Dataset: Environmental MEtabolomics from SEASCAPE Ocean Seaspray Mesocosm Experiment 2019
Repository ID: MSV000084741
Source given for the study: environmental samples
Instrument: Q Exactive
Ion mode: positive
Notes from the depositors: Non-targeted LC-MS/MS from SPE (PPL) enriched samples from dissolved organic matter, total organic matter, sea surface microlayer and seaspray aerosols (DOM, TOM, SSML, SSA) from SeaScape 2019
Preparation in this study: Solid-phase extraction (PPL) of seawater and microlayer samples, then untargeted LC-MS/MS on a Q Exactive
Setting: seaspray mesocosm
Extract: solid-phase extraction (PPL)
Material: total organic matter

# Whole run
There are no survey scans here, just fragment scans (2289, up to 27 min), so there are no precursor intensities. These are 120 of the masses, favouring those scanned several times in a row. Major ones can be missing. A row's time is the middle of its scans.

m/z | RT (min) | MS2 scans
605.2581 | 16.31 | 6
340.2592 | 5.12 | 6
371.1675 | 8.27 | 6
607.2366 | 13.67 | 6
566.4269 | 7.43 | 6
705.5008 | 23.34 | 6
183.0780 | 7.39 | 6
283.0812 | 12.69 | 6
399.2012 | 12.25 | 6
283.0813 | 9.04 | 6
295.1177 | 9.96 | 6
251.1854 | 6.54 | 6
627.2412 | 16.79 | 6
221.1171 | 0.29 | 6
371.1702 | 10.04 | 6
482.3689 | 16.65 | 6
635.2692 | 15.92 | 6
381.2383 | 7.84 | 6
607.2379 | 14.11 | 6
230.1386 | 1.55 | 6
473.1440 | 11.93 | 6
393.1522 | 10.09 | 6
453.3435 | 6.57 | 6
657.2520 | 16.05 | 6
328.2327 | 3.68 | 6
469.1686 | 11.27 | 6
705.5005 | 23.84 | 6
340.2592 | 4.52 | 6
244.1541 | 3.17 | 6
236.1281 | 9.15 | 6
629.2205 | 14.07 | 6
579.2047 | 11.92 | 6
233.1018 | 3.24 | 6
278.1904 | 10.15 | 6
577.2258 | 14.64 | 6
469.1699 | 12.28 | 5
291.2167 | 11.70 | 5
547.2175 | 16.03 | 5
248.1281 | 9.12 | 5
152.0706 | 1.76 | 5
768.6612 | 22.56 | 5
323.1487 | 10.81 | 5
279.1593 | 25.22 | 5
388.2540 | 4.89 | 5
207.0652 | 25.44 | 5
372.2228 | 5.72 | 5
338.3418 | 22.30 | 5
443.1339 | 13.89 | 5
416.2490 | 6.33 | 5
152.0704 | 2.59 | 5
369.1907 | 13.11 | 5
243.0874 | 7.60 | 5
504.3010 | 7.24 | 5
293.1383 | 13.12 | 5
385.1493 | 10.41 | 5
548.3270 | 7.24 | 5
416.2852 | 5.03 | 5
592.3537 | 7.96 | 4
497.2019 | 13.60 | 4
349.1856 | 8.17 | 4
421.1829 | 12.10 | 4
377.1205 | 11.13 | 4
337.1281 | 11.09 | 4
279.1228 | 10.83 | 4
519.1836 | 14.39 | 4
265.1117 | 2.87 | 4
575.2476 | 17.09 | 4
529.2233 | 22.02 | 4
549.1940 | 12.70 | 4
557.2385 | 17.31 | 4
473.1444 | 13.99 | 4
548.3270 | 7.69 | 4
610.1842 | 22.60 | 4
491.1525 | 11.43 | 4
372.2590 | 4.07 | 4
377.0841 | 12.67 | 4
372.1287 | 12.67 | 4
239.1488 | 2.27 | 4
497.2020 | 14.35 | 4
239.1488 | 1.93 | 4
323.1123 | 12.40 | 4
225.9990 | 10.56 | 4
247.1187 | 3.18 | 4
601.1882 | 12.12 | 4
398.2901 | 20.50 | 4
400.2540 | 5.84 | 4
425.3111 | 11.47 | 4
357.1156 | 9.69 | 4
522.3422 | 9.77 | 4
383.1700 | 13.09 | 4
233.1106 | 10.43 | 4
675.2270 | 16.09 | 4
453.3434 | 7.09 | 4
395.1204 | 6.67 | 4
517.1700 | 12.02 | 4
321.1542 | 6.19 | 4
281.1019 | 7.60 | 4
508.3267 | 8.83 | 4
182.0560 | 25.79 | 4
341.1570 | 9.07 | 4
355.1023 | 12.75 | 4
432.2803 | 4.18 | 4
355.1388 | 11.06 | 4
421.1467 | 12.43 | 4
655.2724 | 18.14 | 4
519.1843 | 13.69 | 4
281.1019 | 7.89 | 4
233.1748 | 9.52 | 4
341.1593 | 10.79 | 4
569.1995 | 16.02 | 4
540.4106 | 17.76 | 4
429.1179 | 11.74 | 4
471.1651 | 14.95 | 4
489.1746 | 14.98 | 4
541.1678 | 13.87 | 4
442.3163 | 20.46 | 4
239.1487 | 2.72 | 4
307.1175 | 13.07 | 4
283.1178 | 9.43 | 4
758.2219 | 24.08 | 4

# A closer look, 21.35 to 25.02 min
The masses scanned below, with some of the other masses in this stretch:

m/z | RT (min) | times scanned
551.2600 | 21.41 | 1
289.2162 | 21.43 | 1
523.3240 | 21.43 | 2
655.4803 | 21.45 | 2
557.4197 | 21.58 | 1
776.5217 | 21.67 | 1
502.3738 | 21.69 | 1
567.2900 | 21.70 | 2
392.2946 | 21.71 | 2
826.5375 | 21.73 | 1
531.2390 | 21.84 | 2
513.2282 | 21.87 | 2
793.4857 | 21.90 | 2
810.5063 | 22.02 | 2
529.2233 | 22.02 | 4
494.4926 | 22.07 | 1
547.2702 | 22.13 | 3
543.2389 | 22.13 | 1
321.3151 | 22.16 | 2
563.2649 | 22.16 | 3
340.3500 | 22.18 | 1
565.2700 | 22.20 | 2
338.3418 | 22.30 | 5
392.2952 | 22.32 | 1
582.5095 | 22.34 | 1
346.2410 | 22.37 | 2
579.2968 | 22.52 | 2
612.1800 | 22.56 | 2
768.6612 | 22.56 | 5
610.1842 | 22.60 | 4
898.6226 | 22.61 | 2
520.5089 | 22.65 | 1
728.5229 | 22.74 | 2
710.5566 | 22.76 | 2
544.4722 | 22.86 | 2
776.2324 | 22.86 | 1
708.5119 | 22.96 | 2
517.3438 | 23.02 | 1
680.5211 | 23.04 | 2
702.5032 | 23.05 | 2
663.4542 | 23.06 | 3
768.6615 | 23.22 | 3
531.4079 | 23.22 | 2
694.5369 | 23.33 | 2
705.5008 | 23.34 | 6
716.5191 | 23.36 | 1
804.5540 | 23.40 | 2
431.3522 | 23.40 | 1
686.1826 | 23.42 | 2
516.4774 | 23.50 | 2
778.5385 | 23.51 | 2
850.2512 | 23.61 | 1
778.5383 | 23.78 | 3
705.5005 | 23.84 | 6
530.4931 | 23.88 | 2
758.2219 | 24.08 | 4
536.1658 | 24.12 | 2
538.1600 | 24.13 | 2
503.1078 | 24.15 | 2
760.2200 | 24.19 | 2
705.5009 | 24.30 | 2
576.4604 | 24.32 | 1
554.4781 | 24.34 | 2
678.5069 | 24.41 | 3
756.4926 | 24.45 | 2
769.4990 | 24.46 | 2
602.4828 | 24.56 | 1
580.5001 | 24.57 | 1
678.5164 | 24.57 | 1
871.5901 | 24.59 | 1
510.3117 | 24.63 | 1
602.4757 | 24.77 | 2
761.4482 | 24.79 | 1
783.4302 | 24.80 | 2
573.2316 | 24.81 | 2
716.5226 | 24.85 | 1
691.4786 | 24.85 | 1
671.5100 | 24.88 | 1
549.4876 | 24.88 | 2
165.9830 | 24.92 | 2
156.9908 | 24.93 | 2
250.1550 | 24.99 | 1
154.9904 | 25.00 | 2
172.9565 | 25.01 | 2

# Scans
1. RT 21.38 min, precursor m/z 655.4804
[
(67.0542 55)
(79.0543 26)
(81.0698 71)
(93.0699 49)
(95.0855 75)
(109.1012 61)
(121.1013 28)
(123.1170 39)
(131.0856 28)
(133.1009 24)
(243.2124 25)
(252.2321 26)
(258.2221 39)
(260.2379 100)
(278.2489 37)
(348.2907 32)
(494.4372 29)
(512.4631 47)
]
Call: Ion C36H68N2O6P+, likely [M+H]+ of C36H67N2O6P; structure open. This scan alone may not settle the call. Estimated probability 0.74.
Peak formulas, by exact mass:
67.0542 = C5H7+
79.0543 = C6H7+
81.0698 = C6H9+
93.0699 = C7H9+
95.0855 = C7H11+
109.1012 = C8H13+
121.1013 = C9H13+
123.1170 = C9H15+
131.0856 = C10H11+
133.1009 = C10H13+
252.2321 = C16H30NO+
258.2221 = C18H28N+
260.2379 = C18H30N+
348.2907 = C22H38NO2+

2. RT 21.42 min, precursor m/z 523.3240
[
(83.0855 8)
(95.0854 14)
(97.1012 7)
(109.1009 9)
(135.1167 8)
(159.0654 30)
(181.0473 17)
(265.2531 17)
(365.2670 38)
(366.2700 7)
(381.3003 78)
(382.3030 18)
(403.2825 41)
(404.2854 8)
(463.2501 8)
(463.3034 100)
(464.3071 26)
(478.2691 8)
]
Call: Ion C27H48NaO8+, likely [M+Na]+ of C27H48O8; structure open. Estimated probability 0.94.
Peak formulas, by exact mass:
83.0855 = C6H11+
95.0854 = C7H11+
97.1012 = C7H13+
109.1009 = C8H13+
135.1167 = C10H15+
159.0654 = C7H11O4+
181.0473 = C7H10NaO4+
265.2531 = C18H33O+
365.2670 = C20H38NaO4+
381.3003 = C23H41O4+
403.2825 = C23H40NaO4+
463.3034 = C25H44NaO6+ (loss of C2H4O2)

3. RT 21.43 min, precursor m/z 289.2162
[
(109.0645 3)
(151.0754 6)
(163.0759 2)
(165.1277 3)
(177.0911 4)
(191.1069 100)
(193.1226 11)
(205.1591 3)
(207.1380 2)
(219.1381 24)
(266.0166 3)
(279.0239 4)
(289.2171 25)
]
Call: The ion is C19H29O2+. Estimated probability 1.00.
Peak formulas, by exact mass:
151.0754 = C9H11O2+
191.1069 = C12H15O2+ (loss of C7H14)
193.1226 = C12H17O2+ (loss of C7H12)
219.1381 = C14H19O2+ (loss of C5H10)
289.2171 = precursor

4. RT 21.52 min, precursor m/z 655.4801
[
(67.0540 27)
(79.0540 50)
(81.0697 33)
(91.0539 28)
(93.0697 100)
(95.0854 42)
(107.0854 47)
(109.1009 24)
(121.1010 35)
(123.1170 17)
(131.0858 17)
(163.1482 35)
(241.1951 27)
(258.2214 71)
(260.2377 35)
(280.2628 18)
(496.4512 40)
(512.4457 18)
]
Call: Ion C36H68N2O6P+, likely [M+H]+ of C36H67N2O6P; structure open. Estimated probability 0.86. Likely class: Organic phosphoric acids and derivatives.
Peak formulas, by exact mass:
67.0540 = C5H7+
79.0540 = C6H7+
81.0697 = C6H9+
91.0539 = C7H7+
93.0697 = C7H9+
95.0854 = C7H11+
107.0854 = C8H11+
109.1009 = C8H13+
121.1010 = C9H13+
123.1170 = C9H15+
131.0858 = C10H11+
163.1482 = C12H19+
241.1951 = C18H25+
258.2214 = C18H28N+
260.2377 = C18H30N+
280.2628 = C18H34NO+
496.4512 = C34H58NO+
512.4457 = C34H58NO2+

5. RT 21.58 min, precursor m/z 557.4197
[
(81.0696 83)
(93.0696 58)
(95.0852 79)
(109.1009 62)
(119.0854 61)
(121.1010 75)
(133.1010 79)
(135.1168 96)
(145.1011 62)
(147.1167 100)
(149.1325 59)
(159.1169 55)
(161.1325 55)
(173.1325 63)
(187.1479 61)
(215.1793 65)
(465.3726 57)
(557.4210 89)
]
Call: The ion is C35H57O5+. Estimated probability 0.98.
Peak formulas, by exact mass:
81.0696 = C6H9+
93.0696 = C7H9+
95.0852 = C7H11+
109.1009 = C8H13+
119.0854 = C9H11+
121.1010 = C9H13+
133.1010 = C10H13+
135.1168 = C10H15+
145.1011 = C11H13+
147.1167 = C11H15+
149.1325 = C11H17+
159.1169 = C12H15+
161.1325 = C12H17+
173.1325 = C13H17+
187.1479 = C14H19+
215.1793 = C16H23+
465.3726 = C32H49O2+ (loss of C3H8O3)
557.4210 = precursor

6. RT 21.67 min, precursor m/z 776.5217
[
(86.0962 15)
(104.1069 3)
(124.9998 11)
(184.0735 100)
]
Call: PC 36:7, C44H74NO8P, [M+H]+; phosphatidylcholine by its class-specific fragments.
Peak formulas, by exact mass:
86.0962 = C5H12N+
124.9998 = C2H6O4P+
184.0735 = C5H15NO4P+

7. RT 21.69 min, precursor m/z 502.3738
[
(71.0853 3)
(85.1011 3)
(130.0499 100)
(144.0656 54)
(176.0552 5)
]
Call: The ion is C27H52NO7+. Estimated probability 0.97. Likely class: Carboxylic acids and derivatives.
Peak formulas, by exact mass:
130.0499 = C5H8NO3+
144.0656 = C6H10NO3+
176.0552 = C6H10NO5+

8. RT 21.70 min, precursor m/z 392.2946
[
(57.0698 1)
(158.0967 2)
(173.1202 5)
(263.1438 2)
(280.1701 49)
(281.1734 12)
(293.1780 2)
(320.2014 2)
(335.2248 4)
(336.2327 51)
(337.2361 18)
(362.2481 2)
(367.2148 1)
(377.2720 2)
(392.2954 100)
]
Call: Ion C27H38NO+, likely [M+H]+ of C27H37NO; structure open. Estimated probability 0.79.
Peak formulas, by exact mass:
158.0967 = C11H12N+
280.1701 = C19H22NO+
320.2014 = C22H26NO+ (loss of C5H12)
336.2327 = C23H30NO+ (loss of C4H8)
362.2481 = C25H32NO+ (loss of C2H6)
392.2954 = precursor

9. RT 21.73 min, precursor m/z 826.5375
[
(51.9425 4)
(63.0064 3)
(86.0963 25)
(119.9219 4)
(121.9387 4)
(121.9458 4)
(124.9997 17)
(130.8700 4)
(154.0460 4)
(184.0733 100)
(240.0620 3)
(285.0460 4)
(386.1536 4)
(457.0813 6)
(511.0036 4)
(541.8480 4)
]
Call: PC 40:10, C48H76NO8P, [M+H]+; phosphatidylcholine by its class-specific fragments.
Peak formulas, by exact mass:
86.0963 = C5H12N+
124.9997 = C2H6O4P+
184.0733 = C5H15NO4P+

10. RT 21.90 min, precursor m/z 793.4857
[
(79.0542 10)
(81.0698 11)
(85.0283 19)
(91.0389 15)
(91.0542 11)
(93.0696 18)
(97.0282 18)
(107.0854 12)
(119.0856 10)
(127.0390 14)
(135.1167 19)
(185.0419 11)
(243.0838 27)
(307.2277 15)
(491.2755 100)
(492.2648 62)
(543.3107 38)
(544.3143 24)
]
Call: Fragments with one fitting formula: 135.1167 C10H15+, 127.0390 C6H7O3+, 119.0856 C9H11+, 107.0854 C8H11+, 97.0282 C5H5O2+, 93.0696 C7H9+, 91.0542 C7H7+, 91.0389 C3H7O3+, 85.0283 C4H5O2+, 81.0698 C6H9+, 79.0542 C6H7+.

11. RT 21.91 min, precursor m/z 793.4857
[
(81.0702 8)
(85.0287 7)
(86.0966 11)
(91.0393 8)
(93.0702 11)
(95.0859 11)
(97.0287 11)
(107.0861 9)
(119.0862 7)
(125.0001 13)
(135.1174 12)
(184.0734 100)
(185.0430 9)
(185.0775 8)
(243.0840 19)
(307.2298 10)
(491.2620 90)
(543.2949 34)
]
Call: Fragments with one fitting formula: 97.0287 C5H5O2+, 95.0859 C7H11+, 93.0702 C7H9+, 91.0393 C3H7O3+, 86.0966 C5H12N+, 85.0287 C4H5O2+, 81.0702 C6H9+.

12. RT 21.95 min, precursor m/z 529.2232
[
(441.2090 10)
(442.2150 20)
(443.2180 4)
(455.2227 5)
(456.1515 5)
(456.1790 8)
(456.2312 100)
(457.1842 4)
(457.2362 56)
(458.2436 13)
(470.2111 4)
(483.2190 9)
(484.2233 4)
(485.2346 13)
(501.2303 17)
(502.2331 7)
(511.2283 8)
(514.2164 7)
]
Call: Tentatively Cc1cc(C)c(-c2c3nc(cc4nc(cc5[nH]c(c6c7[nH]c2cc7C(=O)OC6=O)CC5(C)C)C=C4)C=C3)c(C)c1 or a related isomer (C33H28N4O3, [M+H]+). Estimated probability 0.51.
Candidates for C33H28N4O3 [M+H]+, with the chance of each:
Cc1cc(C)c(-c2c3nc(cc4nc(cc5[nH]c(c6c7[nH]c2cc7C(=O)OC6=O)CC5(C)C)C=C4)C=C3)c(C)c1 30%
C=CC1=C(C)C2=NC1=CC1=NC(=CC3=NC4=C(C(=O)OC(=O)C4=C3C)C3=NC(=C2)C(C)=C3C=CC)C(CC)=C1C (in silico) 3%
none of these 67%
Peak formulas, by exact mass:
441.2090 = C32H27NO+•
455.2227 = C31H27N4+ (loss of C2H2O3)
456.2312 = C31H28N4+•
483.2190 = C32H27N4O+ (loss of CH2O2)
485.2346 = C32H29N4O+ (loss of CO2)

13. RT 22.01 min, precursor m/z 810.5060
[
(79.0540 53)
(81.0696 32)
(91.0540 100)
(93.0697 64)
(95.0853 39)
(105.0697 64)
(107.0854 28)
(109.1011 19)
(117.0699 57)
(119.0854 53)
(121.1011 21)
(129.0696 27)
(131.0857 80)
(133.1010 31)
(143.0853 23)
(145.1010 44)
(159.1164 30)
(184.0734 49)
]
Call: The ion is C47H73NO8P+. Estimated probability 0.97. Likely class: Glycerophospholipids.
Peak formulas, by exact mass:
79.0540 = C6H7+
81.0696 = C6H9+
91.0540 = C7H7+
93.0697 = C7H9+
95.0853 = C7H11+
105.0697 = C8H9+
107.0854 = C8H11+
109.1011 = C8H13+
117.0699 = C9H9+
119.0854 = C9H11+
121.1011 = C9H13+
129.0696 = C10H9+
131.0857 = C10H11+
133.1010 = C10H13+
143.0853 = C11H11+
145.1010 = C11H13+
159.1164 = C12H15+
184.0734 = C5H15NO4P+

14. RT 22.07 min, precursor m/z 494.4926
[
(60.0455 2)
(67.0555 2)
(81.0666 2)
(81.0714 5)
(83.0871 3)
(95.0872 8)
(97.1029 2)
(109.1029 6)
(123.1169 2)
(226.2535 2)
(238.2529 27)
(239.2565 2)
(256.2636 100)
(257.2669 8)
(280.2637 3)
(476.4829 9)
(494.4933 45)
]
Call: The ion is C32H64NO2+. Estimated probability 1.00. Likely class: Sphingolipids.
Peak formulas, by exact mass:
238.2529 = C16H32N+
256.2636 = C16H34NO+
476.4829 = C32H62NO+ (loss of H2O)
494.4933 = precursor

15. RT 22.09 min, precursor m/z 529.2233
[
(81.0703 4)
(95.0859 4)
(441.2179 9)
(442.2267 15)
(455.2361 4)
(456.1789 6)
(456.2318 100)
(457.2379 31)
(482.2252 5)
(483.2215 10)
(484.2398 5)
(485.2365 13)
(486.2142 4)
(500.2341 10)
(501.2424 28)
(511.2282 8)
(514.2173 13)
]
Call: Best ion formula, uncertain: C33H29N4O3+. Estimated probability 0.63.
Candidates for C33H28N4O3 [M+H]+, with the chance of each:
Cc1cc(C)c(-c2c3nc(cc4nc(cc5[nH]c(c6c7[nH]c2cc7C(=O)OC6=O)CC5(C)C)C=C4)C=C3)c(C)c1 35%
none of these 65%
Peak formulas, by exact mass:
81.0703 = C6H9+
95.0859 = C7H11+
442.2267 = C31H28N3+ (loss of C2HNO3)
456.2318 = C31H28N4+•

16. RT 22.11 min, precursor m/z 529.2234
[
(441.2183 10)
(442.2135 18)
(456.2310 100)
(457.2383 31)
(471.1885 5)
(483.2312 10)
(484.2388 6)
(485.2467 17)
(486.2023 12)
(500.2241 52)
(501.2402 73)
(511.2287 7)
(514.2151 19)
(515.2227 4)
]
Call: Best ion formula, uncertain: C33H29N4O3+. This scan alone may not settle the call.

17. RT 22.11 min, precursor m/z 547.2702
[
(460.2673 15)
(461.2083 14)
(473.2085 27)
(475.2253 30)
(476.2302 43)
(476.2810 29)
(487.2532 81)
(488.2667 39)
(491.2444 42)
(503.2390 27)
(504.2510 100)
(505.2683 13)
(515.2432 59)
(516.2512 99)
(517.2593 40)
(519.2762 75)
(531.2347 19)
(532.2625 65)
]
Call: Mass differences fit CO to 519.2762, CH2O to 517.2593, CH4O to 515.2432.

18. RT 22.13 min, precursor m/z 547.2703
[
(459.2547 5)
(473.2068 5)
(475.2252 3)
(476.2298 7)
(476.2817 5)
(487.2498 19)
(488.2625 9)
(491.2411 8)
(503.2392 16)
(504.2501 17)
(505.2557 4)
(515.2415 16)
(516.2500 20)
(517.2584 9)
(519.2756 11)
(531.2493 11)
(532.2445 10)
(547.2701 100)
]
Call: Best ion formula, uncertain: C34H35N4O3+.

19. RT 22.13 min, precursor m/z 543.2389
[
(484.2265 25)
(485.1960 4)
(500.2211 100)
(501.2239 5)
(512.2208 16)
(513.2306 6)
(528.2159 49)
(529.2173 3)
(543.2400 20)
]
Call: Ranked ion formulas (unconfirmed): C34H31N4O3+ 0.17.

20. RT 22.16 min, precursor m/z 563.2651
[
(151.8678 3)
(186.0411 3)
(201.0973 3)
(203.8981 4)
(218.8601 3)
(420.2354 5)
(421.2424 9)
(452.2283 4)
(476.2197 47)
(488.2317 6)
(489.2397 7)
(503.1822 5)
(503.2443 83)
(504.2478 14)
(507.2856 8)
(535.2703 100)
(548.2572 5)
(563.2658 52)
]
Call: Best ion formula, uncertain: C34H35N4O4+. Estimated probability 0.82. Likely class: Tetrapyrroles and derivatives.
Candidates for C34H34N4O4 [M+H]+, with the chance of each:
C=CC1=C(C)c2cc3[nH]c(cc4nc(cc5[nH]c(cc1n2)c(C)c5CCC(=O)O)C(CCOC=O)=C4C)c(C)c3C=C 20%
none of these 80%
Peak formulas, by exact mass:
476.2197 = C30H28N4O2+•
488.2317 = C32H30N3O2+ (loss of C2H5NO2)
503.2443 = C32H31N4O2+ (loss of C2H4O2)
535.2703 = C33H35N4O3+ (loss of CO)
563.2658 = precursor

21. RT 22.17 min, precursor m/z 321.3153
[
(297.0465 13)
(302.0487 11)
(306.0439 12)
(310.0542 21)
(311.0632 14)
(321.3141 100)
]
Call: The ion is C22H41O+. This scan alone may not settle the call.

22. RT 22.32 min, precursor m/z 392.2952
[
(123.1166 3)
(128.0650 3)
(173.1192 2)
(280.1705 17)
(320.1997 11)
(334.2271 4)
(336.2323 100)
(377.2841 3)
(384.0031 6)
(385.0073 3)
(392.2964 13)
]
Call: Ion C27H38NO+, likely [M+H]+ of C27H37NO; structure open. Estimated probability 0.77.
Peak formulas, by exact mass:
320.1997 = C22H26NO+ (loss of C5H12)
336.2323 = C23H30NO+ (loss of C4H8)
392.2964 = precursor

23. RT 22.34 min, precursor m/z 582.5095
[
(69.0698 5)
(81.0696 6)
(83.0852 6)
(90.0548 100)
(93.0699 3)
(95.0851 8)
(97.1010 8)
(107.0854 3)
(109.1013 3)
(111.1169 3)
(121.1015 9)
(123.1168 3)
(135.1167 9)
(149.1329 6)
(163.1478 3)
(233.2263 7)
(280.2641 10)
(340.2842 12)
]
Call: The ion is C35H68NO5+. Estimated probability 1.00. Likely class: Carboxylic acids and derivatives.
Peak formulas, by exact mass:
69.0698 = C5H9+
81.0696 = C6H9+
83.0852 = C6H11+
90.0548 = C3H8NO2+
95.0851 = C7H11+
97.1010 = C7H13+
121.1015 = C9H13+
135.1167 = C10H15+
149.1329 = C11H17+
233.2263 = C17H29+
280.2641 = C18H34NO+
340.2842 = C20H38NO3+

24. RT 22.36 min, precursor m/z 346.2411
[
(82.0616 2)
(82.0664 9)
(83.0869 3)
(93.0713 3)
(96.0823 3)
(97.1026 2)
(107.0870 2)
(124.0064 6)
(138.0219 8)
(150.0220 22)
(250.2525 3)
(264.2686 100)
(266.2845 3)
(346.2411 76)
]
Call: The ion is C18H36NO3S+. Estimated probability 0.97.
Peak formulas, by exact mass:
124.0064 = C2H6NO3S+
138.0219 = C3H8NO3S+
150.0220 = C4H8NO3S+
264.2686 = C18H34N+ (loss of H2O3S)
346.2411 = precursor

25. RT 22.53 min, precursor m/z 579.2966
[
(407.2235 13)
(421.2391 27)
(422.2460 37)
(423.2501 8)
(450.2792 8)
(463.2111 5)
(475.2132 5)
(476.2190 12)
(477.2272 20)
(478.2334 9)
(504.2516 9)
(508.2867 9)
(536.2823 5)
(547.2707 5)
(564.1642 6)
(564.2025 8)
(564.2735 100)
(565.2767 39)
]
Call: Ion C35H39N4O4+, likely [M+H]+ of C35H38N4O4; structure open. Estimated probability 0.91. Likely class: Tetrapyrroles and derivatives.
Candidates for C35H38N4O4 [M+H]+, with the chance of each:
CCC1=C(C)C2=NC1=CC1=C(C)C3=C(O)CC(=C4NC(=C(C)C5=NC(=C2)C(C(C)=O)=C5C)C(C)C4CCC(=O)OC)C3=N1 12%
CCC(O)=C1C2=NC(=C1C)C=C1NC(=C3CC(=O)C4=C(C)C(=CC5=NC(=C2)C(C)=C5CC)N=C34)C(CCC(=O)OC)C1C 6%
none of these 82%
Peak formulas, by exact mass:
407.2235 = C27H27N4+
421.2391 = C28H29N4+
450.2792 = C32H36NO+
475.2132 = C30H27N4O2+
476.2190 = C30H28N4O2+•
477.2272 = C30H29N4O2+
547.2707 = C34H35N4O3+ (loss of CH4O)
564.2735 = C34H36N4O4+•

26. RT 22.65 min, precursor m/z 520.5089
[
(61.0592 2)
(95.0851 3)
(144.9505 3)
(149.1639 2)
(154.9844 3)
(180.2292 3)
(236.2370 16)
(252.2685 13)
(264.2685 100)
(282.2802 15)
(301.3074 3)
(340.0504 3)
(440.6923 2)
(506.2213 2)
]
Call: The fragments point to ceramide: Cer 18:1;O2/16:0, C34H67NO3, [M+H-H2O]+.
Peak formulas, by exact mass:
236.2370 = C16H30N+
252.2685 = C17H34N+
264.2685 = C18H34N+

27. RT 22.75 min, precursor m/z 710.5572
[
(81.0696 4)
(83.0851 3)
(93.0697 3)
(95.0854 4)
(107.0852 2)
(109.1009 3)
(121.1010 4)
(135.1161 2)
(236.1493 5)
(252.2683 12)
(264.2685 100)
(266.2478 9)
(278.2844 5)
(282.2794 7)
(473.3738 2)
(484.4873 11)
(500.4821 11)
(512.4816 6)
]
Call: The fragments point to hexosylceramide: HexCer 18:1;O2/17:2, C41H75NO8, [M+H]+.
Peak formulas, by exact mass:
81.0696 = C6H9+
95.0854 = C7H11+
236.1493 = C10H22NO5+
252.2683 = C17H34N+
264.2685 = C18H34N+
266.2478 = C17H32NO+
278.2844 = C19H36N+
282.2794 = C18H36NO+
484.4873 = C34H62N+
500.4821 = C34H62NO+
512.4816 = C35H62NO+

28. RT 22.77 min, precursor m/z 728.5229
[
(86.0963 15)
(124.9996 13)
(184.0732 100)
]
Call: Lipid: PC 32:3 (C40H74NO8P, [M+H]+).
Peak formulas, by exact mass:
86.0963 = C5H12N+
124.9996 = C2H6O4P+
184.0732 = C5H15NO4P+

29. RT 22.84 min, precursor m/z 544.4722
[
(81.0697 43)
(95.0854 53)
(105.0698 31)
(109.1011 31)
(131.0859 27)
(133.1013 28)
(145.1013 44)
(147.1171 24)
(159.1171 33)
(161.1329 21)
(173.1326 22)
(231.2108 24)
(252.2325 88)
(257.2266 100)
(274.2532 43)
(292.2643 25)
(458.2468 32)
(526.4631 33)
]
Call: The ion is C35H62NO3+. Estimated probability 0.97.
Peak formulas, by exact mass:
81.0697 = C6H9+
95.0854 = C7H11+
105.0698 = C8H9+
109.1011 = C8H13+
131.0859 = C10H11+
133.1013 = C10H13+
145.1013 = C11H13+
147.1171 = C11H15+
159.1171 = C12H15+
161.1329 = C12H17+
173.1326 = C13H17+
231.2108 = C17H27+
252.2325 = C16H30NO+
257.2266 = C19H29+
274.2532 = C19H32N+
292.2643 = C19H34NO+
526.4631 = C35H60NO2+ (loss of H2O)

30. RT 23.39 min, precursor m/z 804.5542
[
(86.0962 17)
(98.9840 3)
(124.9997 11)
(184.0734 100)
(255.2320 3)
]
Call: Lipid: PC 38:7 (C46H78NO8P, [M+H]+).
Peak formulas, by exact mass:
86.0962 = C5H12N+
124.9997 = C2H6O4P+
184.0734 = C5H15NO4P+

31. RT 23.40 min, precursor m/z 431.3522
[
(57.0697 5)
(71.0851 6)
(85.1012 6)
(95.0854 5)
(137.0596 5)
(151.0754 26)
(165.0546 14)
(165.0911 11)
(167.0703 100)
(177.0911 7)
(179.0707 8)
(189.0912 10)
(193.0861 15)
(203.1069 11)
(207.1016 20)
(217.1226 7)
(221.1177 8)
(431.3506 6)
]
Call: The ion is C28H47O3+. Estimated probability 0.99. Likely class: Prenol lipids.
Peak formulas, by exact mass:
57.0697 = C4H9+
71.0851 = C5H11+
85.1012 = C6H13+
95.0854 = C7H11+
137.0596 = C8H9O2+
151.0754 = C9H11O2+
165.0546 = C9H9O3+
165.0911 = C10H13O2+
167.0703 = C9H11O3+
177.0911 = C11H13O2+
179.0707 = C10H11O3+
189.0912 = C12H13O2+
193.0861 = C11H13O3+
203.1069 = C13H15O2+
207.1016 = C12H15O3+
217.1226 = C14H17O2+
221.1177 = C13H17O3+
431.3506 = precursor

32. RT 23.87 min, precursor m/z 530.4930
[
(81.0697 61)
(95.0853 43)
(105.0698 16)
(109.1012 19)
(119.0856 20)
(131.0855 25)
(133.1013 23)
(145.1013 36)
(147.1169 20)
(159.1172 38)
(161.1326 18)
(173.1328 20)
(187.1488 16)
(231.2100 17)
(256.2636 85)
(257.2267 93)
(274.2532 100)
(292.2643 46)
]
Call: The ion is C35H64NO2+. Estimated probability 0.96.
Peak formulas, by exact mass:
81.0697 = C6H9+
95.0853 = C7H11+
105.0698 = C8H9+
109.1012 = C8H13+
119.0856 = C9H11+
131.0855 = C10H11+
133.1013 = C10H13+
145.1013 = C11H13+
147.1169 = C11H15+
159.1172 = C12H15+
161.1326 = C12H17+
173.1328 = C13H17+
187.1488 = C14H19+
231.2100 = C17H27+
256.2636 = C16H34NO+
257.2267 = C19H29+
274.2532 = C19H32N+
292.2643 = C19H34NO+

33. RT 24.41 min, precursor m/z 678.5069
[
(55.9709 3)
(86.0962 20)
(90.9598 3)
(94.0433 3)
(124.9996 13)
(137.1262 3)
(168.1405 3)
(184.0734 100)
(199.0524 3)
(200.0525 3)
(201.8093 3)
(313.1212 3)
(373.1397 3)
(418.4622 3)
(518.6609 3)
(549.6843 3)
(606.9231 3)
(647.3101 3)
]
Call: PC 28:0, C36H72NO8P, [M+H]+; phosphatidylcholine by its class-specific fragments.
Peak formulas, by exact mass:
86.0962 = C5H12N+
124.9996 = C2H6O4P+
184.0734 = C5H15NO4P+

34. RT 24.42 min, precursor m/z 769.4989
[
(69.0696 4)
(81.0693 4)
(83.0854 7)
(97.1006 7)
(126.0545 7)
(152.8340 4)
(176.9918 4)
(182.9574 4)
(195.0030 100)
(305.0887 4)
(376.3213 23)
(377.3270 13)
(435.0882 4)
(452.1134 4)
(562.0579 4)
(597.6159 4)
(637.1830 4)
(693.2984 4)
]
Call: Best ion formula, uncertain: C40H75NaO10P+.
Peak formulas, by exact mass:
69.0696 = C5H9+
83.0854 = C6H11+
97.1006 = C7H13+
176.9918 = C3H7NaO5P+
195.0030 = C3H9NaO6P+
377.3270 = C21H45O5+

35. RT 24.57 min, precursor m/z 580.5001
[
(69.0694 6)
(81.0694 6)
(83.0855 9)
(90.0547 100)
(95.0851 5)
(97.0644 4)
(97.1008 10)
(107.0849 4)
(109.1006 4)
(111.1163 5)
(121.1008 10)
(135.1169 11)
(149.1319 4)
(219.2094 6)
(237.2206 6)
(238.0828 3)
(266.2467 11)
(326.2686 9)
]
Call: Fragments with one fitting formula: 135.1169 C10H15+, 121.1008 C9H13+, 97.1008 C7H13+, 90.0547 C3H8NO2+, 83.0855 C6H11+, 81.0694 C6H9+, 69.0694 C5H9+.

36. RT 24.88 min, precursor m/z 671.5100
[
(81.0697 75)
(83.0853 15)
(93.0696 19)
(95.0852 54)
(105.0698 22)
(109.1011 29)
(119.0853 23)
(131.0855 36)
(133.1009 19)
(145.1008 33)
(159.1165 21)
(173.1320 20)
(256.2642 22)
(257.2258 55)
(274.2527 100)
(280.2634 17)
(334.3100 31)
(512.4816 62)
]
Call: Fragments with one fitting formula: 173.1320 C13H17+, 159.1165 C12H15+, 145.1008 C11H13+, 133.1009 C10H13+, 131.0855 C10H11+, 119.0853 C9H11+, 109.1011 C8H13+, 105.0698 C8H9+, 95.0852 C7H11+, 93.0696 C7H9+, 83.0853 C6H11+, 81.0697 C6H9+. Ranked ion formulas (unconfirmed): C39H67N4O5+ 0.20.

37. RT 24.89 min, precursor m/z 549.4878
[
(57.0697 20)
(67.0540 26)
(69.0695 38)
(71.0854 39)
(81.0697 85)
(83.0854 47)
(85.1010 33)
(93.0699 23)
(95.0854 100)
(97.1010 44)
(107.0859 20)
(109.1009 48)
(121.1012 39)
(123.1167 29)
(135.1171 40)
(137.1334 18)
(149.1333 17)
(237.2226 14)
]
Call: The ion is C35H65O4+. Estimated probability 1.00. Likely class: Glycerolipids.
Peak formulas, by exact mass:
57.0697 = C4H9+
67.0540 = C5H7+
69.0695 = C5H9+
71.0854 = C5H11+
81.0697 = C6H9+
83.0854 = C6H11+
85.1010 = C6H13+
93.0699 = C7H9+
95.0854 = C7H11+
97.1010 = C7H13+
107.0859 = C8H11+
109.1009 = C8H13+
121.1012 = C9H13+
123.1167 = C9H15+
135.1171 = C10H15+
137.1334 = C10H17+
149.1333 = C11H17+

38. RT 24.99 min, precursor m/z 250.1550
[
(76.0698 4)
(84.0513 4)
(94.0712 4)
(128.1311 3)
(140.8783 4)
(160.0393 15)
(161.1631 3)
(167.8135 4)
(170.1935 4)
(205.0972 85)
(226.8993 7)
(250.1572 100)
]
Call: Mass differences fit C2H7N to 205.0972. Ranked ion formulas (unconfirmed): C13H20N3O2+ 0.17.

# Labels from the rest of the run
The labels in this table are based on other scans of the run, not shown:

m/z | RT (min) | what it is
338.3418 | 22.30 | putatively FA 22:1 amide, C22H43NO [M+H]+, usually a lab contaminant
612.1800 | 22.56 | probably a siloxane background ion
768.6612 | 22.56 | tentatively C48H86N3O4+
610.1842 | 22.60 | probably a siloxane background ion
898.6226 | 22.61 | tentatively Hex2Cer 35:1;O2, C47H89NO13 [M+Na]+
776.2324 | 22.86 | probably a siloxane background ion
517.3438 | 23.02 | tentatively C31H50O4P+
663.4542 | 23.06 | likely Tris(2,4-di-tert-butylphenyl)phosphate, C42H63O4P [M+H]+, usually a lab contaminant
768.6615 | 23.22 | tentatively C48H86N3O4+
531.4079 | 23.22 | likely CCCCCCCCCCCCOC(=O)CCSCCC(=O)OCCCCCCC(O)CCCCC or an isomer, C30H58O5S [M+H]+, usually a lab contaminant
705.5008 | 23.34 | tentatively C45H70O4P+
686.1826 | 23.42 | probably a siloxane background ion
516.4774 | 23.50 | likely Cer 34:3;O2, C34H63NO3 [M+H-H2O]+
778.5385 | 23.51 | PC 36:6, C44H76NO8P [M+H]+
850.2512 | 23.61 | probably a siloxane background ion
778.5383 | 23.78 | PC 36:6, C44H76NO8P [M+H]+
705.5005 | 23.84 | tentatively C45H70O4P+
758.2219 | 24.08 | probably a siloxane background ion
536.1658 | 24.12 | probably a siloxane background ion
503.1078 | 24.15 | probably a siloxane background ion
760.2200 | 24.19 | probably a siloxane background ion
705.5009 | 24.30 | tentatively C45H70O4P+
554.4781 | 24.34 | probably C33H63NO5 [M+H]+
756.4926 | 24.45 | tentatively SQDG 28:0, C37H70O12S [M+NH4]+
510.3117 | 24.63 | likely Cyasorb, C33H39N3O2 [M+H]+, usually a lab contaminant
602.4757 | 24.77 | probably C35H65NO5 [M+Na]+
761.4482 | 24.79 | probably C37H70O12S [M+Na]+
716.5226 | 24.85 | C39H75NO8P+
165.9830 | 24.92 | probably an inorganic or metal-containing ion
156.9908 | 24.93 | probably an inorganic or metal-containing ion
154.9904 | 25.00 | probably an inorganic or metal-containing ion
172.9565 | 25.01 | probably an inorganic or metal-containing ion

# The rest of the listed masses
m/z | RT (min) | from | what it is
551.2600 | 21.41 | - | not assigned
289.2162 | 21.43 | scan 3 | C19H29O2+
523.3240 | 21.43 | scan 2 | probably C27H48O8 [M+Na]+
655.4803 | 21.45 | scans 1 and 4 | probably C36H67N2O6P [M+H]+
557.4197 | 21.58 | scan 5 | C35H57O5+
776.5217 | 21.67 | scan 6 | PC 36:7, C44H74NO8P [M+H]+
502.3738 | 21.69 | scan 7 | C27H52NO7+
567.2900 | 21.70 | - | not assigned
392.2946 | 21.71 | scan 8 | probably C27H37NO [M+H]+
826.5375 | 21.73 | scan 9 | PC 40:10, C48H76NO8P [M+H]+
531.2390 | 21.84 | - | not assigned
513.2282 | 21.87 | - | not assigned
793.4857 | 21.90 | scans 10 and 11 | not assigned
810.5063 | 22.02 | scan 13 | C47H73NO8P+
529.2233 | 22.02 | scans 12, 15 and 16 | tentatively Cc1cc(C)c(-c2c3nc(cc4nc(cc5[nH]c(c6c7[nH]c2cc7C(=O)OC6=O)CC5(C)C)C=C4)C=C3)c(C)c1 or an isomer, C33H28N4O3 [M+H]+
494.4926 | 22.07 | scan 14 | C32H64NO2+
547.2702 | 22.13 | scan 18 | tentatively C34H35N4O3+
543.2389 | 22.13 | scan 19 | not assigned
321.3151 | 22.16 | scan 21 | probably C22H41O+
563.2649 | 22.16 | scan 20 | tentatively C34H35N4O4+
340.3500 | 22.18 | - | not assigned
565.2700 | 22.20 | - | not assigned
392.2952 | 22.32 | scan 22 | probably C27H37NO [M+H]+
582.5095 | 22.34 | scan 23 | C35H68NO5+
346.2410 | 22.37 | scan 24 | C18H36NO3S+
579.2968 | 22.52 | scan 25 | probably C35H38N4O4 [M+H]+
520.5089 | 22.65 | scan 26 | Cer 18:1;O2/16:0, C34H67NO3 [M+H-H2O]+
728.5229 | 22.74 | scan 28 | PC 32:3, C40H74NO8P [M+H]+
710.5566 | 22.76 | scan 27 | HexCer 18:1;O2/17:2, C41H75NO8 [M+H]+
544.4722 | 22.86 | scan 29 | C35H62NO3+
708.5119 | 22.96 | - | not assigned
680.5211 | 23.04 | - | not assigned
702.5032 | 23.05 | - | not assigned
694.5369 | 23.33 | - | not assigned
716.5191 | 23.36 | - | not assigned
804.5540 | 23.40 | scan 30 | PC 38:7, C46H78NO8P [M+H]+
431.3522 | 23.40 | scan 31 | C28H47O3+
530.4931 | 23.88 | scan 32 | C35H64NO2+
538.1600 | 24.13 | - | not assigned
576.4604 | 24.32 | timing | probably [M+Na]+ of the molecule that gives 554.4781 (C33H63NO5)
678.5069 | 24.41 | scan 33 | PC 28:0, C36H72NO8P [M+H]+
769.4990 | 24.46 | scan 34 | tentatively C40H75NaO10P+
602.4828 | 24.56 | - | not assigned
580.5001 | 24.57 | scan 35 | not assigned
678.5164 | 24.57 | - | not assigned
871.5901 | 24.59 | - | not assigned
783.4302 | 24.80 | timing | probably [M+2Na-H]+ of the molecule that gives 761.4482 (C37H70O12S)
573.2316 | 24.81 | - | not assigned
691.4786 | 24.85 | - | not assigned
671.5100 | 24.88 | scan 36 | not assigned
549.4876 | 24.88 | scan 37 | C35H65O4+
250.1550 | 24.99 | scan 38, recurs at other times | not assigned (perhaps background, or a peak's tail)

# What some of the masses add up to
- At 24.34 min, 2 masses probably come from one molecule, C33H63NO5: 554.4781 [M+H]+ and 576.4604 [M+Na]+.
- At 24.79 min, 2 masses probably come from one molecule, C37H70O12S: 761.4482 [M+Na]+ and 783.4302 [M+2Na-H]+.